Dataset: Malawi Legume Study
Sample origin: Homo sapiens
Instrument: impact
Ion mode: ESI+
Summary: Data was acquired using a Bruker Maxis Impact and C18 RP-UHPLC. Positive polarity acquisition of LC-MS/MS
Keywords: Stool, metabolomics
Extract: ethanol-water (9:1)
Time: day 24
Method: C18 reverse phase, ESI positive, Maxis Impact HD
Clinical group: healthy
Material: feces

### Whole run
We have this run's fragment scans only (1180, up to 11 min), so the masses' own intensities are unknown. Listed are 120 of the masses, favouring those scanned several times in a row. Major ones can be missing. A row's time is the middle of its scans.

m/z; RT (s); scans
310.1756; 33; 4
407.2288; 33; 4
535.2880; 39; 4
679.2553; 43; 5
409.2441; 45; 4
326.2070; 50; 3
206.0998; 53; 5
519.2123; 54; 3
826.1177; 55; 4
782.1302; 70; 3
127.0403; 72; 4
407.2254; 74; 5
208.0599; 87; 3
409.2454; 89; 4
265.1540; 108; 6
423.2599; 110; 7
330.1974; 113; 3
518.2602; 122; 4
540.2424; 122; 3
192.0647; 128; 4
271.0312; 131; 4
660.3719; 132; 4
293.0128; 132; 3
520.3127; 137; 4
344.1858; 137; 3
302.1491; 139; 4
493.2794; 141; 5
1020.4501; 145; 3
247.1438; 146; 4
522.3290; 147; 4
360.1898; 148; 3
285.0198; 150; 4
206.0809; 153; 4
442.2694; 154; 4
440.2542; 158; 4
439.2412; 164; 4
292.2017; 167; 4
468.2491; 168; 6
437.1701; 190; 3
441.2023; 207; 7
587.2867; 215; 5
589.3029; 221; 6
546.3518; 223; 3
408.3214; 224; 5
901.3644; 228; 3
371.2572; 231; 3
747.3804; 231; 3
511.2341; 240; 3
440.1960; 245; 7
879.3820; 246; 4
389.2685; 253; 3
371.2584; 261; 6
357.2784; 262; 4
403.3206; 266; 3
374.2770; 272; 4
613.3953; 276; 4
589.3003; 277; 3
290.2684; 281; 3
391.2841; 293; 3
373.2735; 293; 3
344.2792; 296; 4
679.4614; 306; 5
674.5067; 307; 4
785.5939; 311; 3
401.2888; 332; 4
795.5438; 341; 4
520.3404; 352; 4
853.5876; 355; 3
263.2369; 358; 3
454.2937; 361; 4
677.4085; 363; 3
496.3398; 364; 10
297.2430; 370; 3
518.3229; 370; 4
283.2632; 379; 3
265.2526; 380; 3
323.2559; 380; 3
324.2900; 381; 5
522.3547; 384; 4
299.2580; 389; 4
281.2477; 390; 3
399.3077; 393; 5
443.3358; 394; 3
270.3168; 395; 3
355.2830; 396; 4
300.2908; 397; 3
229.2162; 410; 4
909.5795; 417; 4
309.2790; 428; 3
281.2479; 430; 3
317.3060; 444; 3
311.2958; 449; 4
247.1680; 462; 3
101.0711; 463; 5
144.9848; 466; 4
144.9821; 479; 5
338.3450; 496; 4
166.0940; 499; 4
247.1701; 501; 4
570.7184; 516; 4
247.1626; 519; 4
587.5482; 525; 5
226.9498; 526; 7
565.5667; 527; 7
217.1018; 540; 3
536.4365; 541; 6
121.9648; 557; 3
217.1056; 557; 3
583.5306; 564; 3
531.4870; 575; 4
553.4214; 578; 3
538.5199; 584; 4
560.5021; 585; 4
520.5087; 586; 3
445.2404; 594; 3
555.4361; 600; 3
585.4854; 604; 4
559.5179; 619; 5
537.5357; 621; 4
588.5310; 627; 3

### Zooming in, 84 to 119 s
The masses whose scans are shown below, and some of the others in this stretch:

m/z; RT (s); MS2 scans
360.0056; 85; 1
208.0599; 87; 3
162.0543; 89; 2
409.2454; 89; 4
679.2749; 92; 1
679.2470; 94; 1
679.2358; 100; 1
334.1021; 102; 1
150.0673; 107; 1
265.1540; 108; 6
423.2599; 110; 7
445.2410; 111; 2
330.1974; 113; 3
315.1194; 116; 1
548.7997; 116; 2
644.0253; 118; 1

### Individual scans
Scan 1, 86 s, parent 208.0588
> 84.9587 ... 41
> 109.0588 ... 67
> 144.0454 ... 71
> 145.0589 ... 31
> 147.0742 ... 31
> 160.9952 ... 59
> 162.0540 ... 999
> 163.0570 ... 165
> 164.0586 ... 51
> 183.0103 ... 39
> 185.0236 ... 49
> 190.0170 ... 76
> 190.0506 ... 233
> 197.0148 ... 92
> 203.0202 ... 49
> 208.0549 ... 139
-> Ion C10H10NO4+, likely [M+H]+ of C10H9NO4; structure open. A better scan would help confirm this.
Peaks: 162.0540: C9H8NO2+ loss of CH2O2; 190.0506: C10H8NO3+ loss of H2O

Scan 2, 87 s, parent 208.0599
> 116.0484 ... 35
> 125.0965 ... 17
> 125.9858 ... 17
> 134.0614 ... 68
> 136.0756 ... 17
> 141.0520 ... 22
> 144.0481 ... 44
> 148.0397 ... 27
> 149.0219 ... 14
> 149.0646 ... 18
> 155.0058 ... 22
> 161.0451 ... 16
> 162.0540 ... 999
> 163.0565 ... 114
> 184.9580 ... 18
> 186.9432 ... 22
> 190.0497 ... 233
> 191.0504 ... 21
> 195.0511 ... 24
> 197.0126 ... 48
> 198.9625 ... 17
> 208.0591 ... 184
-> Ion C10H10NO4+, likely [M+H]+ of C10H9NO4; structure open. A better scan would help confirm this.
Peaks: 162.0540: C9H8NO2+ loss of CH2O2; 190.0497: C10H8NO3+ loss of H2O; 208.0591: precursor

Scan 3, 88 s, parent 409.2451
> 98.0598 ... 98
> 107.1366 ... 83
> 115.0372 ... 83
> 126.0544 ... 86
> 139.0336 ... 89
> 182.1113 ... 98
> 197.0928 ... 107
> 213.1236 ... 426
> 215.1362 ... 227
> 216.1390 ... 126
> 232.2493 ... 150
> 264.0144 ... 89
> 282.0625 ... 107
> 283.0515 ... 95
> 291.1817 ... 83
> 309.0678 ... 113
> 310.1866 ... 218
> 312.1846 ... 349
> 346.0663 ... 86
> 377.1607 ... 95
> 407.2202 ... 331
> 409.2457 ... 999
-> Tentative composition C20H33N4O5+. A better scan would help confirm this.

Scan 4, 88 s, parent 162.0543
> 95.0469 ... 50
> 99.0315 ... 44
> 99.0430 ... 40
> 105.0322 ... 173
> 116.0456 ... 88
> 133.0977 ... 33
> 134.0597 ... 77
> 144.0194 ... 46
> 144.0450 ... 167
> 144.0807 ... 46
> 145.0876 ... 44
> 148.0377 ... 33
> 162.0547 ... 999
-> Composition C9H8NO2+; not identified further. Possibly formed in the source.
Peaks: 105.0322: C7H5O+ loss of C2H3NO; 134.0597: C8H8NO+ loss of CO; 144.0450: C9H6NO+ loss of H2O; 162.0547: precursor

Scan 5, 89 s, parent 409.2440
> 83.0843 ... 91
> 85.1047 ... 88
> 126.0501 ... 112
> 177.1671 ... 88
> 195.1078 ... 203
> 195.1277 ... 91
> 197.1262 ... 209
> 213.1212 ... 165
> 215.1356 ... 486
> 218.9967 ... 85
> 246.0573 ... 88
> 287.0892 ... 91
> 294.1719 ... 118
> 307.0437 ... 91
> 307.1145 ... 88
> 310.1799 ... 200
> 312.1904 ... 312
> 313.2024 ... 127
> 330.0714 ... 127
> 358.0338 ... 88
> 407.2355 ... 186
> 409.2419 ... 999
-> Composition C20H33N4O5+; not identified further. A better scan would help confirm this.

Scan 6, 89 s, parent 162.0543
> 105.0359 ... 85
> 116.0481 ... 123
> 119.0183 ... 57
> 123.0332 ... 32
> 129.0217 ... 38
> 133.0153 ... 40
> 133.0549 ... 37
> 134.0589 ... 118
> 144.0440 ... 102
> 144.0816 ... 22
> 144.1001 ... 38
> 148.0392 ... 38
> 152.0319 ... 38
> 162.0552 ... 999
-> Composition C9H8NO2+; not identified further. Possibly formed in the source.

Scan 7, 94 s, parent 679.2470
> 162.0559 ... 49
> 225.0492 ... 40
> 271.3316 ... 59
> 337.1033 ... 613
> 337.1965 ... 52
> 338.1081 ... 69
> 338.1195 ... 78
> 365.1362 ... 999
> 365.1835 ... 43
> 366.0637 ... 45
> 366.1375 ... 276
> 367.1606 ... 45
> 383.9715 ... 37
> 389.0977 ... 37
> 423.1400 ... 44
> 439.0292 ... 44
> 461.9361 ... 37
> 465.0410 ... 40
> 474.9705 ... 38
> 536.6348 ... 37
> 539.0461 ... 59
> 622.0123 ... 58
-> Tentative composition C35H35N8O5S+. A better scan would help confirm this.
Chance of each structure for C35H34N8O5S [M+H]+: [C-]#[N+]C(=Cc1cc2c(s1)-c1ccc(N(C)CCOC(=O)NCc3ccc(COc4nc(N)nc5nc[nH]c45)cc3)cc1C2(C)C)C(=O)OC: 0.13; COC(=O)C(C#N)=Cc1cc2c(s1)-c1ccc(N(C)CCOC(=O)NCc3ccc(COc4nc(N)nc5nc[nH]c45)cc3)cc1C2(C)C: 0.08; not listed: 0.79

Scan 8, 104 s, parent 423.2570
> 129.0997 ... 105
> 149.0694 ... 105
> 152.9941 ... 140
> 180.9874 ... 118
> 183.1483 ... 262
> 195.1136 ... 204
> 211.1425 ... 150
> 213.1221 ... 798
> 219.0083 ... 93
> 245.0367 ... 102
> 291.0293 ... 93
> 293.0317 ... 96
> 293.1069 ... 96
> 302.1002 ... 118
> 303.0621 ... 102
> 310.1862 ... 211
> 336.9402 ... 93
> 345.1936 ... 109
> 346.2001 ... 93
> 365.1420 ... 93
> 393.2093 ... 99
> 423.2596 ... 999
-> Ion C21H35N4O5+, likely [M+H]+ of C21H34N4O5; structure open. A better scan would help confirm this.
Chance of each structure for C21H34N4O5 [M+H]+: CC(C)CC(N)C(=O)N1CCCC1C(=O)N1CCCC1C(=O)N1CCCC1C(=O)O (in silico): 0.11; CCC(C)C(N)C(=O)N1CCCC1C(=O)N1CCCC1C(=O)N1CCCC1C(=O)O (in silico): 0.08; not listed: 0.81
Peaks: 183.1483: C10H19N2O+; 195.1136: C10H15N2O2+; 211.1425: C11H19N2O2+; 213.1221: C10H17N2O3+; 310.1862: C16H26N2O4+•; 346.2001: C20H28NO4+ loss of CH7N3O; 423.2596: precursor

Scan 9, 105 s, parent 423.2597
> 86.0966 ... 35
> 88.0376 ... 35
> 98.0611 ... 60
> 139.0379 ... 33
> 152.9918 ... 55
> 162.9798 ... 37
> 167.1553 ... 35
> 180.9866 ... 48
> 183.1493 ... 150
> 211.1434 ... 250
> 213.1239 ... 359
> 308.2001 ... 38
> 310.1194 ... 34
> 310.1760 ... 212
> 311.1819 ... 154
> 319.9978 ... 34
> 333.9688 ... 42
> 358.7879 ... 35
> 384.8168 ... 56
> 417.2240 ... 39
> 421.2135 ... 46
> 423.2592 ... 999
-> Tentative composition C21H35N4O5+.
Chance of each structure for C21H34N4O5 [M+H]+: CC(C)CC(N)C(=O)N1CCCC1C(=O)N1CCCC1C(=O)N1CCCC1C(=O)O (in silico): 0.06; CCC(C)C(N)C(=O)N1CCCC1C(=O)N1CCCC1C(=O)N1CCCC1C(=O)O (in silico): 0.05; not listed: 0.89
Peaks: 86.0966: C5H12N+; 139.0379: C7H7O3+; 183.1493: C10H19N2O+; 211.1434: C11H19N2O2+; 213.1239: C10H17N2O3+; 310.1760: C15H24N3O4+; 311.1819: C15H25N3O4+•; 423.2592: precursor

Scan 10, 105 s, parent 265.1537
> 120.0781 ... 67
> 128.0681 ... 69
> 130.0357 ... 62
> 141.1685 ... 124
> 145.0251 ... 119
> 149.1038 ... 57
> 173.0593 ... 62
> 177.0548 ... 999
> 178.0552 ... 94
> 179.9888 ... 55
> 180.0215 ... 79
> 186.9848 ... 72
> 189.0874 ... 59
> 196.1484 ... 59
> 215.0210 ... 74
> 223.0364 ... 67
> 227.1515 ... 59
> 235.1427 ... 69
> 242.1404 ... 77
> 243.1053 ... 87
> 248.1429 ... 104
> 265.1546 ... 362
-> Tentatively Feruloylputrescine, COc1cc(C=CC(=O)NCCCCN)ccc1O or a related isomer (C14H20N2O3, [M+H]+). Likely class: Cinnamic acids and derivatives.
Chance of each structure for C14H20N2O3 [M+H]+: Feruloylputrescine, COc1cc(C=CC(=O)NCCCCN)ccc1O: 0.23; COc1ccc(C=CC(=O)NCCCCN)cc1O: 0.11; not listed: 0.66
Peaks: 173.0593: C11H9O2+; 177.0548: C10H9O3+ loss of C4H12N2; 235.1427: C13H19N2O2+ loss of CH2O; 265.1546: precursor

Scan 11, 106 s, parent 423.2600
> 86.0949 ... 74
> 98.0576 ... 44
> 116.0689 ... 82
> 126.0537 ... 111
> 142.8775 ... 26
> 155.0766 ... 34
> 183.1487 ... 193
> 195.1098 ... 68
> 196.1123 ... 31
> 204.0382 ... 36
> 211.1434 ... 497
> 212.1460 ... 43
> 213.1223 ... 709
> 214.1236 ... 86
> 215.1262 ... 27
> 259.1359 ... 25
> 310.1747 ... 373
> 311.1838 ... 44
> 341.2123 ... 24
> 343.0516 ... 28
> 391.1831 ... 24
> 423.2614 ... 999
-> Ion C21H35N4O5+, likely [M+H]+ of C21H34N4O5; structure open. Likely class: Polypeptides.
Chance of each structure for C21H34N4O5 [M+H]+: CC(C)CC(N)C(=O)N1CCCC1C(=O)N1CCCC1C(=O)N1CCCC1C(=O)O (in silico): 0.12; CCC(C)C(N)C(=O)N1CCCC1C(=O)N1CCCC1C(=O)N1CCCC1C(=O)O (in silico): 0.09; not listed: 0.79
Peaks: 183.1487: C10H19N2O+; 211.1434: C11H19N2O2+; 213.1223: C10H17N2O3+; 310.1747: C15H24N3O4+; 311.1838: C17H27O5+; 423.2614: precursor

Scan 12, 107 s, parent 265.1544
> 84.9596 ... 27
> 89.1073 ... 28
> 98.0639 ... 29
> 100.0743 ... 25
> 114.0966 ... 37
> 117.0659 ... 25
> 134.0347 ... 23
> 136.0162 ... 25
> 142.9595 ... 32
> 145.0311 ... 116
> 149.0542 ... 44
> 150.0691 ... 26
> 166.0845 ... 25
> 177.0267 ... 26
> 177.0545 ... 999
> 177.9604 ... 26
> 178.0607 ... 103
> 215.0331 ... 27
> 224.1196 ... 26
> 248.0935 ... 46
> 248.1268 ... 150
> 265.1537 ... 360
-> Tentatively Feruloylputrescine, COc1cc(C=CC(=O)NCCCCN)ccc1O (C14H20N2O3, [M+H]+). A better scan would help confirm this.
Chance of each structure for C14H20N2O3 [M+H]+: Feruloylputrescine, COc1cc(C=CC(=O)NCCCCN)ccc1O: 0.54; COc1ccc(C=CC(=O)NCCCCN)cc1O: 0.07; not listed: 0.39
Peaks: 177.0545: C10H9O3+ loss of C4H12N2; 248.1268: C14H18NO3+ loss of NH3; 265.1537: precursor

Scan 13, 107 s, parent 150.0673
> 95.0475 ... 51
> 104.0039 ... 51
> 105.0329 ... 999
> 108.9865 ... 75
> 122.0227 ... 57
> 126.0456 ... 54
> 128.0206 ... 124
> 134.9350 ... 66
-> Tentative composition C7H8N3O+. A better scan would help confirm this.

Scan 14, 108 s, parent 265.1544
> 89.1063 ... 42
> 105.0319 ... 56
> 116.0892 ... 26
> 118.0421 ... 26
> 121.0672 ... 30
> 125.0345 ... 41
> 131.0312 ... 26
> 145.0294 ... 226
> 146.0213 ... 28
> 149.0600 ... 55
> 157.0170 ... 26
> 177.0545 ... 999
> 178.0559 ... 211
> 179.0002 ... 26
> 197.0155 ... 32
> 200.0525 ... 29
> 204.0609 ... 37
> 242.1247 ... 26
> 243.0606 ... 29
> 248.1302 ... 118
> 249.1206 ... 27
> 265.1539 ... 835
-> [M+H]+ of C14H20N2O3; probably Feruloylputrescine, COc1cc(C=CC(=O)NCCCCN)ccc1O or a near isomer. A better scan would help confirm this.
Chance of each structure for C14H20N2O3 [M+H]+: Feruloylputrescine, COc1cc(C=CC(=O)NCCCCN)ccc1O: 0.42; COc1ccc(C=CC(=O)NCCCCN)cc1O: 0.17; not listed: 0.41
Peaks: 89.1063: C4H13N2+; 125.0345: C5H5N2O2+; 145.0294: C9H5O2+; 149.0600: C9H9O2+; 177.0545: C10H9O3+ loss of C4H12N2; 265.1539: precursor

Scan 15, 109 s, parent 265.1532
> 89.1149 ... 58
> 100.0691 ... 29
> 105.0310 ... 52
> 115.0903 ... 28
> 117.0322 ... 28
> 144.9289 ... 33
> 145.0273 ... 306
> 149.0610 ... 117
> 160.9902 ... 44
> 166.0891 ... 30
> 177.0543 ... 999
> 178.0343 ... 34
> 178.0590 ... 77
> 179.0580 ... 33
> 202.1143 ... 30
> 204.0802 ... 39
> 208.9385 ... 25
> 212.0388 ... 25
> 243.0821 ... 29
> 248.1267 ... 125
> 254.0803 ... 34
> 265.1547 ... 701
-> Likely Feruloylputrescine, COc1cc(C=CC(=O)NCCCCN)ccc1O (C14H20N2O3, [M+H]+). A better scan would help confirm this.
Chance of each structure for C14H20N2O3 [M+H]+: Feruloylputrescine, COc1cc(C=CC(=O)NCCCCN)ccc1O: 0.74; not listed: 0.26
Peaks: 145.0273: C9H5O2+; 177.0543: C10H9O3+ feruloyl acylium; 248.1267: C14H18NO3+ loss of NH3; 265.1547: precursor

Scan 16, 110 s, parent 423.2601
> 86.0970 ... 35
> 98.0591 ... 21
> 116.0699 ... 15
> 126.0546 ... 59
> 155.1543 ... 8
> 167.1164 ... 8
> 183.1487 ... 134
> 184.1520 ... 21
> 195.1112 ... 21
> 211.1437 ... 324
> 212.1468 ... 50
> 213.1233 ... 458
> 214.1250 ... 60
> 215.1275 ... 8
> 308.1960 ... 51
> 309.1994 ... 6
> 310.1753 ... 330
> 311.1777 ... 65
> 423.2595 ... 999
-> Ion C21H35N4O5+, likely [M+H]+ of C21H34N4O5; structure open.
Chance of each structure for C21H34N4O5 [M+H]+: CC(C)CC(N)C(=O)N1CCCC1C(=O)N1CCCC1C(=O)N1CCCC1C(=O)O (in silico): 0.12; CCC(C)C(N)C(=O)N1CCCC1C(=O)N1CCCC1C(=O)N1CCCC1C(=O)O (in silico): 0.09; not listed: 0.79
Peaks: 86.0970: C5H12N+; 98.0591: C5H8NO+; 126.0546: C6H8NO2+; 183.1487: C10H19N2O+; 195.1112: C10H15N2O2+; 211.1437: C11H19N2O2+; 213.1233: C10H17N2O3+; 308.1960: C16H26N3O3+; 310.1753: C15H24N3O4+; 423.2595: precursor

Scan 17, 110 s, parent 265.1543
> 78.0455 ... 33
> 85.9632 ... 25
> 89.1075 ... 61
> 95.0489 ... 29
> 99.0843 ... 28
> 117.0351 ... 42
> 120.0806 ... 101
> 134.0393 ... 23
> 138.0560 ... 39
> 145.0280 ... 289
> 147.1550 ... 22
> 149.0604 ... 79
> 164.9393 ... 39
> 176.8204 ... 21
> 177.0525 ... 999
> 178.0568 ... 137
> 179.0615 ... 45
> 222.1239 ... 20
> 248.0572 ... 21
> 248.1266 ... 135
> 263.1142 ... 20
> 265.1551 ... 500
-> Composition C14H21N2O3+; not identified further. A better scan would help confirm this. Much of the strong signal is not assigned to this ion.

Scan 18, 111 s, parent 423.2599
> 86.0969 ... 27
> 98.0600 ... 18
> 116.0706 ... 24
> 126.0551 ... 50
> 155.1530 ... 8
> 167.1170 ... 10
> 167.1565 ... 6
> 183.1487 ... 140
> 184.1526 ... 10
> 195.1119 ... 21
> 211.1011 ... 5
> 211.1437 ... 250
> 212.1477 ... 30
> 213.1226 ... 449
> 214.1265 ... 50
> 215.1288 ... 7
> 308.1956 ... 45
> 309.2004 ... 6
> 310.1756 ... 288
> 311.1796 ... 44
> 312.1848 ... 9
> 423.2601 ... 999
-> Ion C21H35N4O5+, likely [M+H]+ of C21H34N4O5; structure open. Likely class: Polypeptides.
Chance of each structure for C21H34N4O5 [M+H]+: CC(C)CC(N)C(=O)N1CCCC1C(=O)N1CCCC1C(=O)N1CCCC1C(=O)O (in silico): 0.12; CCC(C)C(N)C(=O)N1CCCC1C(=O)N1CCCC1C(=O)N1CCCC1C(=O)O (in silico): 0.09; not listed: 0.79
Peaks: 86.0969: C5H12N+; 116.0706: C5H10NO2+; 126.0551: C6H8NO2+; 183.1487: C10H19N2O+; 195.1119: C10H15N2O2+; 211.1437: C11H19N2O2+; 213.1226: C10H17N2O3+; 308.1956: C16H26N3O3+; 310.1756: C15H24N3O4+; 423.2601: precursor

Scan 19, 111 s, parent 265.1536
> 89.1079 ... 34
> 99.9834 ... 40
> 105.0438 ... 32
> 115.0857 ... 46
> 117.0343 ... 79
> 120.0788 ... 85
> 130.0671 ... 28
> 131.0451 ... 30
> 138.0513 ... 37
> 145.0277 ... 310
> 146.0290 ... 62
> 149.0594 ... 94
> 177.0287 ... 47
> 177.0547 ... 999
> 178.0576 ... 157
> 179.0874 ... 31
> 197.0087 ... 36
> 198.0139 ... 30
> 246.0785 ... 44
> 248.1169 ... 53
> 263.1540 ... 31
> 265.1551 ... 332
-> Formula C14H20N2O3, ion [M+H]+. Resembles Feruloylputrescine (COc1cc(C=CC(=O)NCCCCN)ccc1O) but not peak for peak; possibly an isomer.
Peaks: 89.1079: C4H13N2+; 115.0857: C5H11N2O+; 117.0343: C8H5O+; 145.0277: C9H5O2+; 149.0594: C9H9O2+; 177.0547: C10H9O3+ loss of C4H12N2; 265.1551: precursor

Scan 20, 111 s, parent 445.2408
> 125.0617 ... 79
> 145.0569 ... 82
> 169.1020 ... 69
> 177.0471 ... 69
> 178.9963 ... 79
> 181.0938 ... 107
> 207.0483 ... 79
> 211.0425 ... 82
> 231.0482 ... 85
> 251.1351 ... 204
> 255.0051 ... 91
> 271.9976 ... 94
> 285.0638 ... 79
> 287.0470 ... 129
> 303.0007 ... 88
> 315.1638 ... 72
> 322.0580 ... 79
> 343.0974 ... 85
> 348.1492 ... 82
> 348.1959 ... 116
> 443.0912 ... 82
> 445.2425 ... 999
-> Elutes with scan 8, and together they fit one molecule, C21H34N4O5, as [M+H]+ there and [M+Na]+ here. That would make the ion C21H34N4NaO5+.

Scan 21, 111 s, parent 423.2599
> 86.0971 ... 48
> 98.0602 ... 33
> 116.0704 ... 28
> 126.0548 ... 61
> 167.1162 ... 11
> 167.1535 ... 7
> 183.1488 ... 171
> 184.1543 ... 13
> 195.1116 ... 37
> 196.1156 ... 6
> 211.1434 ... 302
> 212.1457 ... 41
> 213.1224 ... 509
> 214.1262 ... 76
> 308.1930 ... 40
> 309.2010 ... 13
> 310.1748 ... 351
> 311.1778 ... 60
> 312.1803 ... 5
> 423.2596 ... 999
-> Ion C21H35N4O5+, likely [M+H]+ of C21H34N4O5; structure open.
Chance of each structure for C21H34N4O5 [M+H]+: CC(C)CC(N)C(=O)N1CCCC1C(=O)N1CCCC1C(=O)N1CCCC1C(=O)O (in silico): 0.12; CCC(C)C(N)C(=O)N1CCCC1C(=O)N1CCCC1C(=O)N1CCCC1C(=O)O (in silico): 0.09; not listed: 0.79
Peaks: 86.0971: C5H12N+; 98.0602: C5H8NO+; 116.0704: C5H10NO2+; 126.0548: C6H8NO2+; 183.1488: C10H19N2O+; 195.1116: C10H15N2O2+; 211.1434: C11H19N2O2+; 213.1224: C10H17N2O3+; 310.1748: C15H24N3O4+; 423.2596: precursor

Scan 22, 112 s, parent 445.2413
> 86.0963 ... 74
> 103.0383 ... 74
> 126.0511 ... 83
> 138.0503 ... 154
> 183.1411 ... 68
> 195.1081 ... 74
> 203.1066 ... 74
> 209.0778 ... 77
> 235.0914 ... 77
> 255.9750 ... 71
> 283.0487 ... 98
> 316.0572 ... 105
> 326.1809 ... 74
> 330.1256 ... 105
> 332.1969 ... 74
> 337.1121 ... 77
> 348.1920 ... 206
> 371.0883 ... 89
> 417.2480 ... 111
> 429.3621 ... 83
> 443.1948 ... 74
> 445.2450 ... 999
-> Comes out with scan 8, and together they fit one molecule, C21H34N4O5, as [M+H]+ there and [M+Na]+ here. That would make the ion C21H34N4NaO5+.
Peaks: 86.0963: C5H12N+; 103.0383: C4H7O3+; 195.1081: C5H15N4O4+; 203.1066: C13H15O2+; 209.0778: C9H14NaO4+; 235.0914: C9H14N3NaO3+•; 332.1969: C18H26N3O3+; 348.1920: C18H26N3O4+ loss of C3H8NNaO; 417.2480: C20H34N4NaO4+ loss of CO; 445.2450: precursor

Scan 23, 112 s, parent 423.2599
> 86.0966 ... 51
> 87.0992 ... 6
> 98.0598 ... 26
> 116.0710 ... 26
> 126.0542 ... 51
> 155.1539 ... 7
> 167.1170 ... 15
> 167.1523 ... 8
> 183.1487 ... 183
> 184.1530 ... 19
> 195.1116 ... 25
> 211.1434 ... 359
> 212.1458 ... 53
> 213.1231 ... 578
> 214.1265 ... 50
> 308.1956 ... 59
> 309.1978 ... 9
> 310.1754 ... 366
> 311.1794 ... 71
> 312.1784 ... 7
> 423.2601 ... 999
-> Ion C21H35N4O5+, likely [M+H]+ of C21H34N4O5; structure open.
Chance of each structure for C21H34N4O5 [M+H]+: CC(C)CC(N)C(=O)N1CCCC1C(=O)N1CCCC1C(=O)N1CCCC1C(=O)O (in silico): 0.12; CCC(C)C(N)C(=O)N1CCCC1C(=O)N1CCCC1C(=O)N1CCCC1C(=O)O (in silico): 0.09; not listed: 0.79
Peaks: 86.0966: C5H12N+; 98.0598: C5H8NO+; 116.0710: C5H10NO2+; 126.0542: C6H8NO2+; 183.1487: C10H19N2O+; 195.1116: C10H15N2O2+; 211.1434: C11H19N2O2+; 213.1231: C10H17N2O3+; 308.1956: C16H26N3O3+; 310.1754: C15H24N3O4+; 423.2601: precursor

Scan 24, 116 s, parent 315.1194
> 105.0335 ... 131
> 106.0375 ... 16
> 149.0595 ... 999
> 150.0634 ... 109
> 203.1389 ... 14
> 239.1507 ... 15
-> Tentative formulas, best first: C13H19N2O7+, score 0.27.

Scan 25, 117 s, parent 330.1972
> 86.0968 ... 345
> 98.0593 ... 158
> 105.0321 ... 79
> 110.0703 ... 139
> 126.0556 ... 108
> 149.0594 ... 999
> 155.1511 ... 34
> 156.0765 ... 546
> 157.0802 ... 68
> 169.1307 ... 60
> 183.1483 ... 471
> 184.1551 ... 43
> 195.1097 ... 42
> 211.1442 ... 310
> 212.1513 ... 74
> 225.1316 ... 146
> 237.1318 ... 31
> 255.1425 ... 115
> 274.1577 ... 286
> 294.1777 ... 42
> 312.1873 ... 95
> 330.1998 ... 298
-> By mass alone: 126.0556 C6H8NO2+, 86.0968 C5H12N+.

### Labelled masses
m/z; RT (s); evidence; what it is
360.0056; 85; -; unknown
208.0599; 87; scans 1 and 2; probably C10H9NO4 [M+H]+
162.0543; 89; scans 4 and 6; C9H8NO2+
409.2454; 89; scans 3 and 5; tentatively C20H33N4O5+
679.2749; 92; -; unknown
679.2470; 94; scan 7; tentatively C35H35N8O5S+
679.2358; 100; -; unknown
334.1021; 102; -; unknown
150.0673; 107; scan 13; tentatively C7H8N3O+
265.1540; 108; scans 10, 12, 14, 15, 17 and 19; likely Feruloylputrescine or an isomer, C14H20N2O3 [M+H]+
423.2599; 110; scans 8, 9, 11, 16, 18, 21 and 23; probably C21H34N4O5 [M+H]+
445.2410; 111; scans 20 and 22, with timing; probably [M+Na]+ of the molecule that gives 423.2599 (C21H34N4O5)
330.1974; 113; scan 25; unknown
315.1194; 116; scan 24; unknown
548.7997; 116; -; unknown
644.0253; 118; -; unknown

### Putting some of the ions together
- At 110 s, 2 masses probably come from one molecule, C21H34N4O5: 423.2599 [M+H]+ and 445.2410 [M+Na]+.